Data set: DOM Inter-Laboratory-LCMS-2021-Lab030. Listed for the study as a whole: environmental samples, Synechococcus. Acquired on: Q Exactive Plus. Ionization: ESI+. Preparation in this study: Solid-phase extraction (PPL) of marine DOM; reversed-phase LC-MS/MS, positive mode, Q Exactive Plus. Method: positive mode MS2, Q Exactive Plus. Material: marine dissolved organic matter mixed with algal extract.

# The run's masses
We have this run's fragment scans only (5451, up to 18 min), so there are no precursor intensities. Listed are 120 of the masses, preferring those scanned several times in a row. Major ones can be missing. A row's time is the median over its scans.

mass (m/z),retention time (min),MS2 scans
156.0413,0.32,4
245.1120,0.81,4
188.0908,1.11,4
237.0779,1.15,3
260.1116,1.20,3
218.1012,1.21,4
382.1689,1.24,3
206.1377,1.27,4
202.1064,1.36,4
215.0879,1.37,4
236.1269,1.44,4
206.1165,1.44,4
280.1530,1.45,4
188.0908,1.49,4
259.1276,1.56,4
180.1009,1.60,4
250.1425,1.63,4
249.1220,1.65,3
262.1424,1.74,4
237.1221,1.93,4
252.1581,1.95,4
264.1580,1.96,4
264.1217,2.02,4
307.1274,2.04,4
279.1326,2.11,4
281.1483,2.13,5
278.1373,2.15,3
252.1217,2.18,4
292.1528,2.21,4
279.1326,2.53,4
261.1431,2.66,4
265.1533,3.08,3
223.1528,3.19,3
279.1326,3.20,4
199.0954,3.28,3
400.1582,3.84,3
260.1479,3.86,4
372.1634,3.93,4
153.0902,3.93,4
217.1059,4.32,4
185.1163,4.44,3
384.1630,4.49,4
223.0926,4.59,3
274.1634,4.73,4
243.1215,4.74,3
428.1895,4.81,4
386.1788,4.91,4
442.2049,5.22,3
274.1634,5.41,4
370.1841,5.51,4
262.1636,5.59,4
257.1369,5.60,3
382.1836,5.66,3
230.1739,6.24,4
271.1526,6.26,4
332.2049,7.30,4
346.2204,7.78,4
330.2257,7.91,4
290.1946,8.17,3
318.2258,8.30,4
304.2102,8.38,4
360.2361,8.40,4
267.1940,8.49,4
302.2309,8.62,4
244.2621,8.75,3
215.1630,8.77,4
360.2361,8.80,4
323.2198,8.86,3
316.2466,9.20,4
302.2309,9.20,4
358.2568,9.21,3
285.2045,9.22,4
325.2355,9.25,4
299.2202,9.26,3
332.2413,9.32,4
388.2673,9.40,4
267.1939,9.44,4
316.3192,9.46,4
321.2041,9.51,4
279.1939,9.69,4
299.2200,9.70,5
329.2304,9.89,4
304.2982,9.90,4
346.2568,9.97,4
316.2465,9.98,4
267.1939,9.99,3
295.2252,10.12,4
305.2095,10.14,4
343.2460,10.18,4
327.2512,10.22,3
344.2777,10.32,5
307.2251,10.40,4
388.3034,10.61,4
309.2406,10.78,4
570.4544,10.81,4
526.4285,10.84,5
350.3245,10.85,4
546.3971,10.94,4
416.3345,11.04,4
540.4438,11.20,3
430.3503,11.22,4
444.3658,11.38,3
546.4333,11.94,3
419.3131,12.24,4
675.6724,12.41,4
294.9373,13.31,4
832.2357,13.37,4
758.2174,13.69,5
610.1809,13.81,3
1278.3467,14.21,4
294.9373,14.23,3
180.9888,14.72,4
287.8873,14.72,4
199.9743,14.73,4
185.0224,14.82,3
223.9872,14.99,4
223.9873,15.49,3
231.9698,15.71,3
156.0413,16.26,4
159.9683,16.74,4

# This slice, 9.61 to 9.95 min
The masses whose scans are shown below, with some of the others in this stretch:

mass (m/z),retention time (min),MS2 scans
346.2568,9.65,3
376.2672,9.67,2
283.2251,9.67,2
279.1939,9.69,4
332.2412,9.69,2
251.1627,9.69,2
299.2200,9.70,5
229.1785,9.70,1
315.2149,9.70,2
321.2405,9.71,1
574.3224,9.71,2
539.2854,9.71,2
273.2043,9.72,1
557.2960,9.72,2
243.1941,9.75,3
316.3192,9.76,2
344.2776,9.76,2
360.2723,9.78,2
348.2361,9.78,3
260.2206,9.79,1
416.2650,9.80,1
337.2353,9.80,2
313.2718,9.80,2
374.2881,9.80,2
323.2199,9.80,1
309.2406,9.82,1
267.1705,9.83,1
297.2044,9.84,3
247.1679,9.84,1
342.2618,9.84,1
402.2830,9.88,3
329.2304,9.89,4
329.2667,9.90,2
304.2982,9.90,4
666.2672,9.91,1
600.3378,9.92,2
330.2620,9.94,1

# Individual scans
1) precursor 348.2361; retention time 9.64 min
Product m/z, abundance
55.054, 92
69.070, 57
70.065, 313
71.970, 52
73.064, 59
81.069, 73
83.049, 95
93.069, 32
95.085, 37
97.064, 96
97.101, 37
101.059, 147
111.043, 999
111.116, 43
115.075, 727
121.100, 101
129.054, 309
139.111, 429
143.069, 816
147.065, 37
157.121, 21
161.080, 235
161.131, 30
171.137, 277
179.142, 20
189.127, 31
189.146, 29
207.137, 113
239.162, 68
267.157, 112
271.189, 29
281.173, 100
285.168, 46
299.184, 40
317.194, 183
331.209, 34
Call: Ion formula C17H34NO6+; adduct and structure open. Class: Fatty Acyls.
Fragment ions: 55.054 = C4H7+; 69.070 = C5H9+; 73.064 = C4H9O+; 81.069 = C6H9+; 83.049 = C5H7O+; 97.064 = C6H9O+; 101.059 = C5H9O2+; 111.043 = C6H7O2+; 111.116 = C8H15+; 115.075 = C6H11O2+; 129.054 = C6H9O3+; 139.111 = C9H15O+; 143.069 = C7H11O3+; 161.080 = C7H13O4+ (loss of C10H21NO2); 171.137 = C10H19O2+ (loss of C7H15NO4); 239.162 = C14H23O3+; 267.157 = C15H23O4+; 281.173 = C16H25O4+; 285.168 = C15H25O5+; 299.184 = C16H27O5+; 317.194 = C16H29O6+ (loss of CH5N)

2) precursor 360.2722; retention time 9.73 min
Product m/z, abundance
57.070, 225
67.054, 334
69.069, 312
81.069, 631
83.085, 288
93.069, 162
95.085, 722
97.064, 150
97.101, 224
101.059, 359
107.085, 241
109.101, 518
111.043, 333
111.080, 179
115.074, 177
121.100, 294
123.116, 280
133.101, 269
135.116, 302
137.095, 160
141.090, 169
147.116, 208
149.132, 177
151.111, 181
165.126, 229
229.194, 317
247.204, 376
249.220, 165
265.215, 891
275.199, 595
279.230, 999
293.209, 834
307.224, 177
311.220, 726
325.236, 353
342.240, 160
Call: Likely formula C19H34O5 ([M+NH4]+, ion C19H38NO5+).
Fragment ions: 57.070 = C4H9+; 67.054 = C5H7+; 69.069 = C5H9+; 81.069 = C6H9+; 83.085 = C6H11+; 93.069 = C7H9+; 95.085 = C7H11+; 97.064 = C6H9O+; 97.101 = C7H13+; 101.059 = C5H9O2+; 107.085 = C8H11+; 109.101 = C8H13+; 111.043 = C6H7O2+; 111.080 = C7H11O+; 115.074 = C6H11O2+; 123.116 = C9H15+; 133.101 = C10H13+; 135.116 = C10H15+; 137.095 = C9H13O+; 141.090 = C8H13O2+; 147.116 = C11H15+; 149.132 = C11H17+; 151.111 = C10H15O+; 165.126 = C11H17O+; 229.194 = C17H25+; 247.204 = C17H27O+; 249.220 = C17H29O+; 265.215 = C17H29O2+; 275.199 = C18H27O2+; 279.230 = C18H31O2+; 293.209 = C18H29O3+; 311.220 = C18H31O4+; 325.236 = C19H33O4+ (loss of H2O + NH3)

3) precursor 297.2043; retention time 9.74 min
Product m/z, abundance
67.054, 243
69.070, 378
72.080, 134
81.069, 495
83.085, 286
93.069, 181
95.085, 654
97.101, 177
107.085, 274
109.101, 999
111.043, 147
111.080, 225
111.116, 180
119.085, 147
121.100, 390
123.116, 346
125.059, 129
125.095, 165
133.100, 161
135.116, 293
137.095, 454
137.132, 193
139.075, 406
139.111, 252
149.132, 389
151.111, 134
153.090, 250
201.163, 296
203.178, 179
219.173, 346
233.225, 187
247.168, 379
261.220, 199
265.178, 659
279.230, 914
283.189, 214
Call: Losses from the precursor: CH4O to 265.178. By mass alone: 153.090 C9H13O2+, 151.111 C10H15O+, 149.132 C11H17+, 139.111 C9H15O+, 139.075 C8H11O2+, 137.132 C10H17+, 137.095 C9H13O+, 135.116 C10H15+, 133.100 C10H13+, 125.095 C8H13O+, 125.059 C7H9O2+, 123.116 C9H15+, 119.085 C9H11+, 111.116 C8H15+, 111.080 C7H11O+, 111.043 C6H7O2+, 109.101 C8H13+, 107.085 C8H11+, 97.101 C7H13+, 95.085 C7H11+, 93.069 C7H9+, 83.085 C6H11+, 81.069 C6H9+, 72.080 C4H10N+, 69.070 C5H9+, 67.054 C5H7+.

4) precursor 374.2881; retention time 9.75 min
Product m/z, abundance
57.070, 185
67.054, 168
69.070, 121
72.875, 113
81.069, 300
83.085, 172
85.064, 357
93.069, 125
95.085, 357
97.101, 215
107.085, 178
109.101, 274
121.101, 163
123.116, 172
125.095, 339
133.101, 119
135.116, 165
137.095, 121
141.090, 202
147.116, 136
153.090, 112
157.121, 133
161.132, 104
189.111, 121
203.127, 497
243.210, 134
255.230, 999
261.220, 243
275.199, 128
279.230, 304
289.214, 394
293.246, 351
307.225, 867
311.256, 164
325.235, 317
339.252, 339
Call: Ion formula C20H40NO5+; adduct and structure open.
Fragment ions: 57.070 = C4H9+; 67.054 = C5H7+; 69.070 = C5H9+; 81.069 = C6H9+; 83.085 = C6H11+; 85.064 = C5H9O+; 93.069 = C7H9+; 95.085 = C7H11+; 97.101 = C7H13+; 107.085 = C8H11+; 109.101 = C8H13+; 123.116 = C9H15+; 125.095 = C8H13O+; 133.101 = C10H13+; 135.116 = C10H15+; 137.095 = C9H13O+; 141.090 = C8H13O2+; 147.116 = C11H15+; 153.090 = C9H13O2+; 157.121 = C9H17O2+; 161.132 = C12H17+; 189.111 = C9H17O4+ (loss of C11H23NO); 203.127 = C10H19O4+ (loss of C10H21NO); 243.210 = C18H27+; 255.230 = C16H31O2+ (loss of C4H9NO3); 261.220 = C18H29O+; 275.199 = C18H27O2+; 279.230 = C18H31O2+; 289.214 = C19H29O2+; 293.246 = C19H33O2+; 307.225 = C19H31O3+; 311.256 = C19H35O3+ (loss of CH5NO2); 325.235 = C19H33O4+; 339.252 = C20H35O4+ (loss of H2O + NH3)

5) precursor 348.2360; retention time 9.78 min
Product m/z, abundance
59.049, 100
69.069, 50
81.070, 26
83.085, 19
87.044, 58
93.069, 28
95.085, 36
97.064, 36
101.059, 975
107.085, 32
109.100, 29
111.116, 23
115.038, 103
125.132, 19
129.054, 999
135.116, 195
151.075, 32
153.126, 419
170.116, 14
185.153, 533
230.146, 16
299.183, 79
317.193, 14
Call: [M+NH4]+ of C17H30O6; a weak lead is 6-(5-hexoxy-5-oxopentanoyl)oxyhexanoic acid, CCCCCCOC(=O)CCCC(=O)OCCCCCC(=O)O or something close to it.
Fragment ions: 59.049 = C3H7O+; 69.069 = C5H9+; 87.044 = C4H7O2+; 101.059 = C5H9O2+; 115.038 = C5H7O3+; 129.054 = C6H9O3+; 135.116 = C10H15+; 153.126 = C10H17O+ (loss of C7H17NO5); 185.153 = C11H21O2+ (loss of C6H13NO4); 299.183 = C16H27O5+

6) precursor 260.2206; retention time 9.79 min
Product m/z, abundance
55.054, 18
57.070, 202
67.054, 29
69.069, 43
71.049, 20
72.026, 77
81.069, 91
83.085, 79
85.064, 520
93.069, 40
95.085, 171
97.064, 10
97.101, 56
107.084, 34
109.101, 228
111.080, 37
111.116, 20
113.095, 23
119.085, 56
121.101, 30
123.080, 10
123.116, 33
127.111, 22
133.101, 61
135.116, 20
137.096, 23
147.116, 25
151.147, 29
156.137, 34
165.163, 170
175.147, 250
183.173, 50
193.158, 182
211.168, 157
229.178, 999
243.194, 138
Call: Likely formula C14H26O3 ([M+NH4]+, ion C14H30NO3+). Class: Fatty Acyls.
Fragment ions: 57.070 = C4H9+; 69.069 = C5H9+ (loss of C9H21NO3); 81.069 = C6H9+; 83.085 = C6H11+ (loss of C8H19NO3); 85.064 = C5H9O+ (loss of C9H21NO2); 95.085 = C7H11+; 97.101 = C7H13+ (loss of C7H17NO3); 109.101 = C8H13+; 119.085 = C9H11+; 133.101 = C10H13+; 165.163 = C12H21+; 175.147 = C13H19+; 183.173 = C12H23O+ (loss of C2H7NO2); 193.158 = C13H21O+; 211.168 = C13H23O2+; 229.178 = C13H25O3+ (loss of CH5N); 243.194 = C14H27O3+ (loss of NH3)

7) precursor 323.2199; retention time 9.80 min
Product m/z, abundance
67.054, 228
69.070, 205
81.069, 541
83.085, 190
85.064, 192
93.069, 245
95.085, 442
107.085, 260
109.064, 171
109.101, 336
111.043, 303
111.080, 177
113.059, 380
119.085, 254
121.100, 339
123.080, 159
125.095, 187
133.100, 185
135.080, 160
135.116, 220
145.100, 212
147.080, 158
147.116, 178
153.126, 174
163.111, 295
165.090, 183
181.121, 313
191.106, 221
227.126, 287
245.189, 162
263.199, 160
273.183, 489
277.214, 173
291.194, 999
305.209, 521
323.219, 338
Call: Ion formula C19H31O4+; adduct and structure open.
Fragment ions: 67.054 = C5H7+; 69.070 = C5H9+; 81.069 = C6H9+; 83.085 = C6H11+; 85.064 = C5H9O+; 93.069 = C7H9+; 95.085 = C7H11+; 107.085 = C8H11+; 109.064 = C7H9O+; 109.101 = C8H13+; 111.043 = C6H7O2+; 111.080 = C7H11O+; 113.059 = C6H9O2+; 119.085 = C9H11+; 123.080 = C8H11O+; 125.095 = C8H13O+ (loss of C11H18O3); 133.100 = C10H13+ (loss of C9H18O4); 135.080 = C9H11O+ (loss of C10H20O3); 135.116 = C10H15+ (loss of C9H16O4); 145.100 = C11H13+ (loss of C8H18O4); 147.080 = C10H11O+ (loss of C9H20O3); 147.116 = C11H15+ (loss of C8H16O4); 153.126 = C10H17O+ (loss of C9H14O3); 163.111 = C11H15O+ (loss of C8H16O3); 165.090 = C10H13O2+ (loss of C9H18O2); 181.121 = C11H17O2+ (loss of C8H14O2); 191.106 = C12H15O2+ (loss of C7H16O2); 227.126 = C12H19O4+ (loss of C7H12); 245.189 = C17H25O+ (loss of C2H6O3); 263.199 = C17H27O2+ (loss of C2H4O2); 273.183 = C18H25O2+; 277.214 = C18H29O2+ (loss of CH2O2); 291.194 = C18H27O3+ (loss of CH4O); 305.209 = C19H29O3+ (loss of H2O); 323.219 = precursor

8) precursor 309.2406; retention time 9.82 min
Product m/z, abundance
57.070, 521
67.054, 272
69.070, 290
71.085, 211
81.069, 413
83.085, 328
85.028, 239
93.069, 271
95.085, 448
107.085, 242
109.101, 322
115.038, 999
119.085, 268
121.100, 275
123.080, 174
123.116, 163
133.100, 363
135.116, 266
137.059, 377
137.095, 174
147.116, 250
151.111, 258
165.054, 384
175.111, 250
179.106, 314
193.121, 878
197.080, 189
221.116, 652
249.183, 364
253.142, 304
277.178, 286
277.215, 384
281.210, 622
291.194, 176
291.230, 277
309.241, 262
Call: Ion formula C19H33O3+; adduct and structure open.
Fragment ions: 57.070 = C4H9+; 67.054 = C5H7+; 69.070 = C5H9+; 71.085 = C5H11+; 81.069 = C6H9+; 83.085 = C6H11+; 85.028 = C4H5O2+; 93.069 = C7H9+; 95.085 = C7H11+; 107.085 = C8H11+; 109.101 = C8H13+; 115.038 = C5H7O3+ (loss of C14H26); 119.085 = C9H11+ (loss of C10H22O3); 123.080 = C8H11O+ (loss of C11H22O2); 123.116 = C9H15+ (loss of C10H18O3); 133.100 = C10H13+ (loss of C9H20O3); 135.116 = C10H15+ (loss of C9H18O3); 137.059 = C8H9O2+ (loss of C11H24O); 137.095 = C9H13O+ (loss of C10H20O2); 147.116 = C11H15+ (loss of C8H18O3); 151.111 = C10H15O+ (loss of C9H18O2); 179.106 = C11H15O2+ (loss of C8H18O); 193.121 = C12H17O2+ (loss of C7H16O); 249.183 = C16H25O2+ (loss of C3H8O); 277.215 = C18H29O2+ (loss of CH4O); 281.210 = C17H29O3+ (loss of C2H4); 291.230 = C19H31O2+ (loss of H2O); 309.241 = precursor

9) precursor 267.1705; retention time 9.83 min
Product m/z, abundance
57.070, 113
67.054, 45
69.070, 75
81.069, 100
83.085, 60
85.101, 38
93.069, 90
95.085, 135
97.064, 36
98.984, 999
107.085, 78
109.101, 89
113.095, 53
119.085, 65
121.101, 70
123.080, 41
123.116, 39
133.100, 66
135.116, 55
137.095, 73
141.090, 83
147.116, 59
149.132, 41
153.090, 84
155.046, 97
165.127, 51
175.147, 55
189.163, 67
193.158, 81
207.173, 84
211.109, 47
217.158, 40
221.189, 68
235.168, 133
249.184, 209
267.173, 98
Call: Likely formula C12H27O4P ([M+H]+, ion C12H28O4P+).
Chance of each structure for C12H27O4P [M+H]+: Tributyl phosphate, CCCCOP(=O)(OCCCC)OCCCC, p=0.06; Triisobutyl phosphate, CC(C)COP(=O)(OCC(C)C)OCC(C)C, p=0.04; something else, p=0.90
Fragment ions: 57.070 = C4H9+; 67.054 = C5H7+; 69.070 = C5H9+; 81.069 = C6H9+; 83.085 = C6H11+; 93.069 = C7H9+; 95.085 = C7H11+; 98.984 = H4O4P+ (loss of C12H24); 107.085 = C8H11+; 109.101 = C8H13+; 113.095 = C7H13O+; 119.085 = C9H11+; 123.080 = C8H11O+; 133.100 = C10H13+; 135.116 = C10H15+; 137.095 = C9H13O+; 147.116 = C11H15+; 149.132 = C11H17+; 155.046 = C4H12O4P+ (loss of C8H16); 165.127 = C11H17O+; 211.109 = C8H20O4P+ (loss of C4H8); 267.173 = precursor

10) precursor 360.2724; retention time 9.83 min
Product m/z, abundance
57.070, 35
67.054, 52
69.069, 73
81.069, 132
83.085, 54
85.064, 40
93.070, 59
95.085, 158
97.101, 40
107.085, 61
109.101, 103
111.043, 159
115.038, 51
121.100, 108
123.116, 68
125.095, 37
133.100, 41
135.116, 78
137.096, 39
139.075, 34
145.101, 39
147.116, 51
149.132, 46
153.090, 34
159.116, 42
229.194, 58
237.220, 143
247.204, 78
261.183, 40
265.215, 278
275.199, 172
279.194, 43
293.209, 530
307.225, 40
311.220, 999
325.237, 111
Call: Likely formula C19H34O5 ([M+NH4]+, ion C19H38NO5+).
Fragment ions: 67.054 = C5H7+; 69.069 = C5H9+; 81.069 = C6H9+; 83.085 = C6H11+; 85.064 = C5H9O+; 93.070 = C7H9+; 95.085 = C7H11+; 107.085 = C8H11+; 109.101 = C8H13+; 111.043 = C6H7O2+; 115.038 = C5H7O3+; 123.116 = C9H15+; 133.100 = C10H13+; 135.116 = C10H15+; 147.116 = C11H15+; 149.132 = C11H17+; 159.116 = C12H15+; 229.194 = C17H25+; 237.220 = C16H29O+ (loss of C3H9NO4); 247.204 = C17H27O+; 265.215 = C17H29O2+; 275.199 = C18H27O2+; 279.194 = C17H27O3+; 293.209 = C18H29O3+; 311.220 = C18H31O4+

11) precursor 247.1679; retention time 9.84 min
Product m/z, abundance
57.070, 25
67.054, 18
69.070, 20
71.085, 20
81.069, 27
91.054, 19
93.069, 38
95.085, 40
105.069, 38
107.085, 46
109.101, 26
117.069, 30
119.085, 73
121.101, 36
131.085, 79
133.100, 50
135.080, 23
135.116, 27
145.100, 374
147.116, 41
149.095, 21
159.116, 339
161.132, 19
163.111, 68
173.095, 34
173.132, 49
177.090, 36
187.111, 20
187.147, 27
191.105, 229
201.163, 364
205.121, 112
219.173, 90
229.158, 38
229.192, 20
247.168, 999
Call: Ion formula C16H23O2+; adduct and structure open.
Fragment ions: 57.070 = C4H9+ (loss of C12H14O2); 67.054 = C5H7+ (loss of C11H16O2); 69.070 = C5H9+ (loss of C11H14O2); 71.085 = C5H11+ (loss of C11H12O2); 81.069 = C6H9+ (loss of C10H14O2); 91.054 = C7H7+ (loss of C9H16O2); 93.069 = C7H9+ (loss of C9H14O2); 95.085 = C7H11+ (loss of C9H12O2); 105.069 = C8H9+ (loss of C8H14O2); 107.085 = C8H11+ (loss of C8H12O2); 109.101 = C8H13+ (loss of C8H10O2); 117.069 = C9H9+ (loss of C7H14O2); 119.085 = C9H11+ (loss of C7H12O2); 131.085 = C10H11+ (loss of C6H12O2); 133.100 = C10H13+ (loss of C6H10O2); 135.080 = C9H11O+ (loss of C7H12O); 135.116 = C10H15+ (loss of C6H8O2); 145.100 = C11H13+ (loss of C5H10O2); 147.116 = C11H15+ (loss of C5H8O2); 149.095 = C10H13O+ (loss of C6H10O); 159.116 = C12H15+ (loss of C4H8O2); 161.132 = C12H17+ (loss of C4H6O2); 163.111 = C11H15O+ (loss of C5H8O); 173.095 = C12H13O+ (loss of C4H10O); 173.132 = C13H17+ (loss of C3H6O2); 177.090 = C11H13O2+ (loss of C5H10); 187.111 = C13H15O+ (loss of C3H8O); 187.147 = C14H19+ (loss of C2H4O2); 191.105 = C12H15O2+ (loss of C4H8); 201.163 = C15H21+ (loss of CH2O2); 205.121 = C13H17O2+ (loss of C3H6); 219.173 = C15H23O+ (loss of CO); 229.158 = C16H21O+ (loss of H2O); 247.168 = precursor

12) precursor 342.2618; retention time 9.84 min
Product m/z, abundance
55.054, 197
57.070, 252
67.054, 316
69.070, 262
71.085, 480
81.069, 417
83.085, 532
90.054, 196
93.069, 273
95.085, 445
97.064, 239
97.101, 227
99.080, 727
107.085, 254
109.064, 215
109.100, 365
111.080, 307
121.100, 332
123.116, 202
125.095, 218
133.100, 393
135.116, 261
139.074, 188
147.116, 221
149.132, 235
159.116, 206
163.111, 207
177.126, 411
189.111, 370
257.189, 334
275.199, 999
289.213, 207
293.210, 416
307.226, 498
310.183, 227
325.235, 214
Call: Ion formula C19H36NO4+; adduct and structure open.
Fragment ions: 55.054 = C4H7+; 57.070 = C4H9+; 67.054 = C5H7+; 69.070 = C5H9+; 71.085 = C5H11+; 81.069 = C6H9+; 83.085 = C6H11+; 93.069 = C7H9+; 95.085 = C7H11+; 97.064 = C6H9O+; 97.101 = C7H13+; 99.080 = C6H11O+; 107.085 = C8H11+; 109.064 = C7H9O+; 109.100 = C8H13+; 111.080 = C7H11O+; 123.116 = C9H15+; 125.095 = C8H13O+; 133.100 = C10H13+; 135.116 = C10H15+; 139.074 = C8H11O2+; 147.116 = C11H15+; 149.132 = C11H17+ (loss of C8H19NO4); 159.116 = C12H15+; 163.111 = C11H15O+; 177.126 = C12H17O+; 189.111 = C9H17O4+ (loss of C10H19N); 257.189 = C18H25O+; 275.199 = C18H27O2+; 293.210 = C18H29O3+; 307.226 = C19H31O3+ (loss of H2O + NH3); 325.235 = C19H33O4+ (loss of NH3)

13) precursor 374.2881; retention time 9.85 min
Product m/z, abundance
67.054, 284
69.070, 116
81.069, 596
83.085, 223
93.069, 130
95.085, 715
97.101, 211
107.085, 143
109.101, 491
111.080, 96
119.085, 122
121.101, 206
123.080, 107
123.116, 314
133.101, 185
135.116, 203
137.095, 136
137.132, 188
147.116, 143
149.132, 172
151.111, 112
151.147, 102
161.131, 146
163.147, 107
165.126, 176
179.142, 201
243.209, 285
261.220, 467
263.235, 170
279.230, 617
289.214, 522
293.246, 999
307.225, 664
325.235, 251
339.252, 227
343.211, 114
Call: Ion formula C20H40NO5+; adduct and structure open.
Fragment ions: 67.054 = C5H7+; 69.070 = C5H9+; 81.069 = C6H9+; 83.085 = C6H11+; 93.069 = C7H9+; 95.085 = C7H11+; 97.101 = C7H13+; 107.085 = C8H11+; 109.101 = C8H13+; 111.080 = C7H11O+; 119.085 = C9H11+; 123.080 = C8H11O+; 123.116 = C9H15+; 133.101 = C10H13+; 135.116 = C10H15+; 137.095 = C9H13O+; 137.132 = C10H17+; 147.116 = C11H15+; 149.132 = C11H17+; 151.111 = C10H15O+; 151.147 = C11H19+; 161.131 = C12H17+; 163.147 = C12H19+; 165.126 = C11H17O+; 179.142 = C12H19O+; 243.209 = C18H27+; 261.220 = C18H29O+; 263.235 = C18H31O+; 279.230 = C18H31O2+; 289.214 = C19H29O2+; 293.246 = C19H33O2+; 307.225 = C19H31O3+; 325.235 = C19H33O4+; 339.252 = C20H35O4+ (loss of H2O + NH3)

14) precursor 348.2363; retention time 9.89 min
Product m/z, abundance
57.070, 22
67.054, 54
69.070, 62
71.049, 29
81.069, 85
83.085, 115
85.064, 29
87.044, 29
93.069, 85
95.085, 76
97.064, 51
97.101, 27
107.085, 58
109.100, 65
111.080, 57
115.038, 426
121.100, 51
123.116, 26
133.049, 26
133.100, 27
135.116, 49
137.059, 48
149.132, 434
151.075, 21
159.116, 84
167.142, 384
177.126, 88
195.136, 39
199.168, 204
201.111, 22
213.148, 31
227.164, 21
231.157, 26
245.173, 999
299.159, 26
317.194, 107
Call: Ion formula C17H34NO6+; adduct and structure open.
Fragment ions: 67.054 = C5H7+; 69.070 = C5H9+; 81.069 = C6H9+; 83.085 = C6H11+; 93.069 = C7H9+; 95.085 = C7H11+; 97.064 = C6H9O+; 107.085 = C8H11+; 109.100 = C8H13+; 111.080 = C7H11O+; 115.038 = C5H7O3+; 135.116 = C10H15+; 137.059 = C8H9O2+; 149.132 = C11H17+; 159.116 = C12H15+; 167.142 = C11H19O+ (loss of C6H15NO5); 177.126 = C12H17O+; 199.168 = C12H23O2+ (loss of C5H11NO4); 245.173 = C13H25O4+ (loss of C4H9NO2); 317.194 = C16H29O6+ (loss of CH5N)

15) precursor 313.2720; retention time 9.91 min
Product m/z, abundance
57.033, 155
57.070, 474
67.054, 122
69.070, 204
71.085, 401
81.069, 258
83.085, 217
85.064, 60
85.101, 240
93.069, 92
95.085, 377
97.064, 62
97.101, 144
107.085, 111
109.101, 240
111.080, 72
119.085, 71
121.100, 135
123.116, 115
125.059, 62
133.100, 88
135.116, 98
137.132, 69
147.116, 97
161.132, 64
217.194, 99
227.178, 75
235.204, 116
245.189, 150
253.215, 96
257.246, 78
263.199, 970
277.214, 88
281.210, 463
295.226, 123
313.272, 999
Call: Ion formula C19H37O3+; adduct and structure open.
Fragment ions: 57.033 = C3H5O+; 57.070 = C4H9+; 67.054 = C5H7+; 69.070 = C5H9+; 71.085 = C5H11+; 81.069 = C6H9+; 83.085 = C6H11+; 85.064 = C5H9O+; 85.101 = C6H13+; 93.069 = C7H9+; 95.085 = C7H11+; 97.064 = C6H9O+; 97.101 = C7H13+; 107.085 = C8H11+; 109.101 = C8H13+; 111.080 = C7H11O+; 119.085 = C9H11+; 123.116 = C9H15+ (loss of C10H22O3); 125.059 = C7H9O2+; 133.100 = C10H13+; 135.116 = C10H15+; 137.132 = C10H17+ (loss of C9H20O3); 147.116 = C11H15+; 161.132 = C12H17+; 217.194 = C16H25+; 235.204 = C16H27O+; 253.215 = C16H29O2+ (loss of C3H8O); 257.246 = C16H33O2+ (loss of C3H4O); 313.272 = precursor

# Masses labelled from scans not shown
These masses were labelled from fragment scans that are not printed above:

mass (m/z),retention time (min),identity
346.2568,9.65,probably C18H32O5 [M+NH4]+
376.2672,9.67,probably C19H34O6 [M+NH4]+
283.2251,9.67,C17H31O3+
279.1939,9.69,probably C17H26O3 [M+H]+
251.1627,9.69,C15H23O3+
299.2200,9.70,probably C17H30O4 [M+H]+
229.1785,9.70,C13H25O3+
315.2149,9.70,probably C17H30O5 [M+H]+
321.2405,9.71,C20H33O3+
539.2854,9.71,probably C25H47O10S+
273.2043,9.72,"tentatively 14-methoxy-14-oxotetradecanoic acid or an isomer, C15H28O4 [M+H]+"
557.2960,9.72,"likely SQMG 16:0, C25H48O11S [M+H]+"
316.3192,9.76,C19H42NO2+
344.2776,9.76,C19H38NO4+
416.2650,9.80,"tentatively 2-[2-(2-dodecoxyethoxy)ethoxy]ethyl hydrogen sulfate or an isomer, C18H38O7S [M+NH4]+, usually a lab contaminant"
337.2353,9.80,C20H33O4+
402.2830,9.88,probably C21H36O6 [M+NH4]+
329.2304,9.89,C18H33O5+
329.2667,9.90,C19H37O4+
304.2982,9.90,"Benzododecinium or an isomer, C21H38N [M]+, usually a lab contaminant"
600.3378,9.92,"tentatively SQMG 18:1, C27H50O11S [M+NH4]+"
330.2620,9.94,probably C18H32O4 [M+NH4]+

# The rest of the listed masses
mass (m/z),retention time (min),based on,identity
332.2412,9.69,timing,probably [M+NH4]+ of the molecule that gives 315.2149 (C17H30O5)
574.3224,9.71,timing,probably [M+NH4]+ of the molecule that gives 557.2960 (likely SQMG 16:0)
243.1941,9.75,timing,probably [M+H]+ of the molecule that gives 260.2206 (C14H26O3)
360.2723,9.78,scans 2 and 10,probably C19H34O5 [M+NH4]+
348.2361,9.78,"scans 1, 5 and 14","tentatively 6-(5-hexoxy-5-oxopentanoyl)oxyhexanoic acid or an isomer, C17H30O6 [M+NH4]+, usually a lab contaminant"
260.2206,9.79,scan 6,probably C14H26O3 [M+NH4]+
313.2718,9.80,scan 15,C19H37O3+
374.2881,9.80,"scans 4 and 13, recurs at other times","C20H40NO5+ (perhaps background, or a peak's tail)"
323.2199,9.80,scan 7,C19H31O4+
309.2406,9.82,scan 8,C19H33O3+
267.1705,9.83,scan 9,probably C12H27O4P [M+H]+
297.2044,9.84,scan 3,unknown
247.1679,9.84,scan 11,C16H23O2+
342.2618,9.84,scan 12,C19H36NO4+
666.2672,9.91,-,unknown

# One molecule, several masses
- At 9.70 min, 2 masses probably come from one molecule, C17H30O5: 315.2149 [M+H]+ and 332.2412 [M+NH4]+.
- At 9.72 min, 2 masses probably come from one molecule, likely SQMG 16:0 (C25H48O11S): 557.2960 [M+H]+ and 574.3224 [M+NH4]+.
- At 9.79 min, 2 masses probably come from one molecule, C14H26O3: 260.2206 [M+NH4]+ and 243.1941 [M+H]+.